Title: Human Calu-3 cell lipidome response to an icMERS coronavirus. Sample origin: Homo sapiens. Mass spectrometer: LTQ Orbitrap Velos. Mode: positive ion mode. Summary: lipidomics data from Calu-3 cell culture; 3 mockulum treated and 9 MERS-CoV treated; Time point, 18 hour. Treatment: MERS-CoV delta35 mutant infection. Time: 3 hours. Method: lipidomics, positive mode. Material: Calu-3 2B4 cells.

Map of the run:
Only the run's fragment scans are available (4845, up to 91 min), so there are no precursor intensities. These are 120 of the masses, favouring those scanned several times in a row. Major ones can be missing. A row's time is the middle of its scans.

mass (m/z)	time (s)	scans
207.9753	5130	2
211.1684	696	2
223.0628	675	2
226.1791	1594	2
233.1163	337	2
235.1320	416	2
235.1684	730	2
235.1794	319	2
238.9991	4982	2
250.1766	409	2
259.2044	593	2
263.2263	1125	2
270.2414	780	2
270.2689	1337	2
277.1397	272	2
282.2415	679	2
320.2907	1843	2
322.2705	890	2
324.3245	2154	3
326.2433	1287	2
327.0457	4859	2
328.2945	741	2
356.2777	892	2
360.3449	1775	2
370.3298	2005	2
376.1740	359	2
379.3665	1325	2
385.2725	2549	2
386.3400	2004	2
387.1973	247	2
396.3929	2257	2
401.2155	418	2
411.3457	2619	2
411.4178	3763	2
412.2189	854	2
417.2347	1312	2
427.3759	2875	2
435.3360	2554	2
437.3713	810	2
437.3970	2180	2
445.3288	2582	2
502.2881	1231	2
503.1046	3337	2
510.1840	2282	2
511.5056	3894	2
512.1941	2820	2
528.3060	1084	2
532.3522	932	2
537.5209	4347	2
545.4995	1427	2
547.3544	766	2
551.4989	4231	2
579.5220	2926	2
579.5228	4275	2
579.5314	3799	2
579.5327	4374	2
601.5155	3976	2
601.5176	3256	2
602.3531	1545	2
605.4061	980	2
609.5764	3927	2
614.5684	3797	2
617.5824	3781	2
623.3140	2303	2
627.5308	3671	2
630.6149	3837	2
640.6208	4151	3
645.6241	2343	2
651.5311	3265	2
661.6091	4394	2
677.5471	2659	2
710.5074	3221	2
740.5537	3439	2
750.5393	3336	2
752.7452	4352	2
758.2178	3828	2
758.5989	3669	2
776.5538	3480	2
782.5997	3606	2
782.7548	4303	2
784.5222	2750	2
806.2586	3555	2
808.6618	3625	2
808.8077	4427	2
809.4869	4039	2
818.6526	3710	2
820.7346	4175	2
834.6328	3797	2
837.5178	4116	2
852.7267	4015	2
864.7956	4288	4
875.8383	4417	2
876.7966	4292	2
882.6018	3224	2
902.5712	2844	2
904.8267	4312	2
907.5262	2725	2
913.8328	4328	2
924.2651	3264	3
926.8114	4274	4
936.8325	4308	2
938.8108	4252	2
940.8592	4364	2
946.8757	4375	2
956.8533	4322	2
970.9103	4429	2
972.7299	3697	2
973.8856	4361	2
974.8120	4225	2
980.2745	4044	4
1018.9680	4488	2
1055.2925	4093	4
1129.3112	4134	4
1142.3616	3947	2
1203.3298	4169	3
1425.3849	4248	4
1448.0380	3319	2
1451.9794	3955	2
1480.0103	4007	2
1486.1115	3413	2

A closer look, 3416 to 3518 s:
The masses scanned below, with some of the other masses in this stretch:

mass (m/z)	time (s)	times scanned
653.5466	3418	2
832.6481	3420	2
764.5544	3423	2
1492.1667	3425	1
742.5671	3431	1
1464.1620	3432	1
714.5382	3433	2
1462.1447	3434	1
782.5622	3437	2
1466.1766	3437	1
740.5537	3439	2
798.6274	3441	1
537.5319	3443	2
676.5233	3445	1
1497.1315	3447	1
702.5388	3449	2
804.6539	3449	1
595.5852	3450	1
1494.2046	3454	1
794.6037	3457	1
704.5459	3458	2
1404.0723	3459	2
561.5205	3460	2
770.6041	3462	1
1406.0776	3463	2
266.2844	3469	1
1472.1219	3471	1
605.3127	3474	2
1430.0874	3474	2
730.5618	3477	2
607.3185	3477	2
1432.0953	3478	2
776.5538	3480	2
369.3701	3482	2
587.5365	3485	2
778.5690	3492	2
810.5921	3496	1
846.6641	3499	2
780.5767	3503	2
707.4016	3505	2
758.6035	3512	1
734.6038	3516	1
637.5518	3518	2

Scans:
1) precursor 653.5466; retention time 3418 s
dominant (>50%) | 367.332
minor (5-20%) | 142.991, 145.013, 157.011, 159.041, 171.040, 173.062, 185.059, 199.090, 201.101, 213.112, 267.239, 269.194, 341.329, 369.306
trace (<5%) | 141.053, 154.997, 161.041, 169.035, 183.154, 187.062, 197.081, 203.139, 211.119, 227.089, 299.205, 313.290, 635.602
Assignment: The ion is C43H73O4+. This scan alone may not settle the call. Much of the strong signal is not assigned to this ion.

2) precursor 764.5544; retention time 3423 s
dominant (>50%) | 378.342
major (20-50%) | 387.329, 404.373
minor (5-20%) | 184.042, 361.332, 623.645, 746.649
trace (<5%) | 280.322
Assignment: The ion is C44H79NO7P+. This scan alone may not settle the call.

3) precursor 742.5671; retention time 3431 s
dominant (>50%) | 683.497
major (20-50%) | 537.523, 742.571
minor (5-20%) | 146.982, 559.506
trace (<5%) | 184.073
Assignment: Likely formula C40H82NO7P ([M+Na]+, ion C40H82NNaO7P+). (p = 0.95). Class: Glycerophospholipids.
Annotated peaks:
  146.982 C2H5NaO4P+
  537.523 C35H69O3+
  683.497 C37H73NaO7P+ (C3H9N lost)
  742.571 C40H82NNaO7P+ (precursor)

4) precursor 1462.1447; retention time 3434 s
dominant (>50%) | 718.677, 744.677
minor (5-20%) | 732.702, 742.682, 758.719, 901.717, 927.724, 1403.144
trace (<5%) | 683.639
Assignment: The ion is C80H164N2NaO14P2+. Another ion of the same compound would help confirm this. Much of the strong signal is not assigned to this ion.

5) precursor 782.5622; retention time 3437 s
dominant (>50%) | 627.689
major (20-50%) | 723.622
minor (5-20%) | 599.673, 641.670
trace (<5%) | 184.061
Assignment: The ion is C42H82NNaO8P+. This scan alone may not settle the call. Much of the strong signal is not assigned to this ion.

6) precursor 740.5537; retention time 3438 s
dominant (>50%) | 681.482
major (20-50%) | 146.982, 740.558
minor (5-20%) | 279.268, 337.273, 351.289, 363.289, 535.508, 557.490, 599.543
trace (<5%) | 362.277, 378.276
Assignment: Likely formula C40H80NO7P ([M+Na]+, ion C40H80NNaO7P+). (p = 0.93). Class: Glycerophospholipids.
Annotated peaks:
  146.982 C2H5NaO4P+
  279.268 C19H35O+
  337.273 C21H37O3+
  351.289 C22H39O3+
  363.289 C23H39O3+
  557.490 C35H66NaO3+
  681.482 C37H71NaO7P+ (C3H9N lost)
  740.558 C40H80NNaO7P+ (precursor)

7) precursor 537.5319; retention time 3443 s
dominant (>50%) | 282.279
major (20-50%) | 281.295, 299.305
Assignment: [M+H]+ of C34H68N2O2; probably N-[2-(hexadecanoylamino)ethyl]hexadecanamide, CCCCCCCCCCCCCCCC(=O)NCCNC(=O)CCCCCCCCCCCCCCC or a near isomer. (p = 0.73). Class: Fatty Acyls.
Annotated peaks:
  281.295 C18H37N2+
  282.279 C18H36NO+
  299.305 C18H39N2O+

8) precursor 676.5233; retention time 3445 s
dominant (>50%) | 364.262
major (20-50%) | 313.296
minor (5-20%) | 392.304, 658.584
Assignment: A weak lead: PE O-32:1, C37H74NO7P, [M+H]+. (p = 0.63)

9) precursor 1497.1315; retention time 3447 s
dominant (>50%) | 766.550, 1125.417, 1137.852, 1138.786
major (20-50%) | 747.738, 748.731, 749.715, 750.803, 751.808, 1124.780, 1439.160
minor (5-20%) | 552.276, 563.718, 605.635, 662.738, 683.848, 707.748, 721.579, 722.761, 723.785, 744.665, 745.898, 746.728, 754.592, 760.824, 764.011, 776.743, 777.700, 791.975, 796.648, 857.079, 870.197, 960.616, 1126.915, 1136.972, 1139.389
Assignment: Tentative composition C82H164NO17P2+. This scan alone may not settle the call. Much of the strong signal is not assigned to this ion.

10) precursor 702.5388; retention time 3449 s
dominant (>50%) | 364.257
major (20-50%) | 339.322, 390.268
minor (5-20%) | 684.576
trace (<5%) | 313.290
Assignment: Tentative composition C39H77NO7P+. This scan alone may not settle the call.

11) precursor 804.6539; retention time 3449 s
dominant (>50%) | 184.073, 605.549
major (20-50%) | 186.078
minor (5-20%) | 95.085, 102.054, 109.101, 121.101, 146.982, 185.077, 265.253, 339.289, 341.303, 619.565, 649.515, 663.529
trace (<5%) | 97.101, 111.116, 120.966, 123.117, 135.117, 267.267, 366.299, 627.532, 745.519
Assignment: Low-mass fragments fit 121.101 C9H13+, 109.101 C8H13+, 102.054 C4H8NO2+, 95.085 C7H11+.

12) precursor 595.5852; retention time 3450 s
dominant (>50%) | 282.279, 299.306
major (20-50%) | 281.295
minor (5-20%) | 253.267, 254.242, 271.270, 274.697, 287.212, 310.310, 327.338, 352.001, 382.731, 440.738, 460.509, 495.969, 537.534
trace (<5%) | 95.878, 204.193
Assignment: Tentative formulas, best first: C36H75N4O2+, score 0.20.

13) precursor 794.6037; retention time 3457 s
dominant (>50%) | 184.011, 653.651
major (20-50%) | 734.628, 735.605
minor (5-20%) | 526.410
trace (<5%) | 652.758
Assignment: Tentative composition C46H85NO7P+. This scan alone may not settle the call.

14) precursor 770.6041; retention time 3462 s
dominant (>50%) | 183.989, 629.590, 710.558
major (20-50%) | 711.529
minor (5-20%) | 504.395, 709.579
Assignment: Tentative composition C44H85NO7P+.

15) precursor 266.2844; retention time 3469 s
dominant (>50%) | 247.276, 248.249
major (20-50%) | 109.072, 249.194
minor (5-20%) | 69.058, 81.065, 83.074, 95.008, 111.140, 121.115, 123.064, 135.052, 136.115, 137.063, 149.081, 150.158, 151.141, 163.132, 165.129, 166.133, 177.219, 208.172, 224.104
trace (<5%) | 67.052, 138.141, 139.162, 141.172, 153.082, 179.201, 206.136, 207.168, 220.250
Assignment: Unknown.

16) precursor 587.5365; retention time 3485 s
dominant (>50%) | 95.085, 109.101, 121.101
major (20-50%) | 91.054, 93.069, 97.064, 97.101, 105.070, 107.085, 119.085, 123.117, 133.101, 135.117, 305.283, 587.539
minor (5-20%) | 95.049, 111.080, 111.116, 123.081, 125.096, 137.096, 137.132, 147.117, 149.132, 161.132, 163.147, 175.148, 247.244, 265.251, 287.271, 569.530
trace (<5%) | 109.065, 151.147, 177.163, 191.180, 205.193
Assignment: Tentative composition C39H71O3+. (p = 0.71).
Annotated peaks:
  91.054 C7H7+
  93.069 C7H9+
  95.049 C6H7O+
  95.085 C7H11+
  97.064 C6H9O+
  97.101 C7H13+
  105.070 C8H9+
  107.085 C8H11+
  109.101 C8H13+
  111.080 C7H11O+
  111.116 C8H15+
  119.085 C9H11+
  121.101 C9H13+
  123.081 C8H11O+
  123.117 C9H15+
  125.096 C8H13O+
  133.101 C10H13+
  135.117 C10H15+
  137.096 C9H13O+
  137.132 C10H17+
  147.117 C11H15+
  149.132 C11H17+
  151.147 C11H19+
  161.132 C12H17+
  163.147 C12H19+
  175.148 C13H19+
  177.163 C13H21+
  265.251 C18H33O+
  305.283 C21H37O+
  569.530 C39H69O2+ (H2O lost)
  587.539 C39H71O3+ (precursor)

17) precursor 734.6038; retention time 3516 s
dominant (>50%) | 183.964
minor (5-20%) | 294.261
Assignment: Tentative formulas, best first: C41H85NO7P+, score 0.18.

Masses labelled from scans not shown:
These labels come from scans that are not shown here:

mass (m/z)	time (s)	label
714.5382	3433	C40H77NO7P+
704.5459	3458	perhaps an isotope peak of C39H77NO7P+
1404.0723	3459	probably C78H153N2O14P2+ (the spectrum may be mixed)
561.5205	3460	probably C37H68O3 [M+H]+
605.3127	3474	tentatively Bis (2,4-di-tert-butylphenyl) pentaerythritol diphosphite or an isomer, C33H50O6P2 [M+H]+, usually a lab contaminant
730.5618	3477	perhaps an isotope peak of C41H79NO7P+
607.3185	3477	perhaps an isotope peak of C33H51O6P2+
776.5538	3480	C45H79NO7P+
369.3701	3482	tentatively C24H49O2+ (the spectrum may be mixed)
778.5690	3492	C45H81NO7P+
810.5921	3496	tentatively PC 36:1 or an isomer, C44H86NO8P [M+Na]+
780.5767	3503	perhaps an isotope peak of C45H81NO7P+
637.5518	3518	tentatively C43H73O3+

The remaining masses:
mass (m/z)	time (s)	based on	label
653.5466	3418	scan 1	probably C43H73O4+ (the spectrum may be mixed)
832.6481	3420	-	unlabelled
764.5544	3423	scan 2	probably C44H79NO7P+
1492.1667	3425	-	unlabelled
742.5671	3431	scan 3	probably C40H82NO7P [M+Na]+
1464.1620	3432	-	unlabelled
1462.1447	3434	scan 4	probably C80H164N2NaO14P2+ (the spectrum may be mixed)
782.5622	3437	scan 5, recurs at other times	probably C42H82NNaO8P+ (the spectrum may be mixed) (perhaps background, or a peak's tail)
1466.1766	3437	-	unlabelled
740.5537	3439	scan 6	probably C40H80NO7P [M+Na]+
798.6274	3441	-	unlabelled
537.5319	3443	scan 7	likely N-[2-(hexadecanoylamino)ethyl]hexadecanamide or an isomer, C34H68N2O2 [M+H]+, usually a lab contaminant
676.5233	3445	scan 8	tentatively PE O-32:1, C37H74NO7P [M+H]+
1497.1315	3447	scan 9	tentatively C82H164NO17P2+ (the spectrum may be mixed)
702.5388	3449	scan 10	tentatively C39H77NO7P+
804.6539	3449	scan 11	unlabelled
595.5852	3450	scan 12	unlabelled
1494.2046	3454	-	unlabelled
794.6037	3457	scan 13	tentatively C46H85NO7P+
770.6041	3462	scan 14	tentatively C44H85NO7P+
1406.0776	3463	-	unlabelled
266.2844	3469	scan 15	unlabelled
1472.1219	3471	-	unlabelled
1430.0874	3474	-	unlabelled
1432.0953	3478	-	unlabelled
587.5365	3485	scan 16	tentatively C39H71O3+
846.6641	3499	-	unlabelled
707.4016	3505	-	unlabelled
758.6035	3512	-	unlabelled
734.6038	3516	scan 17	unlabelled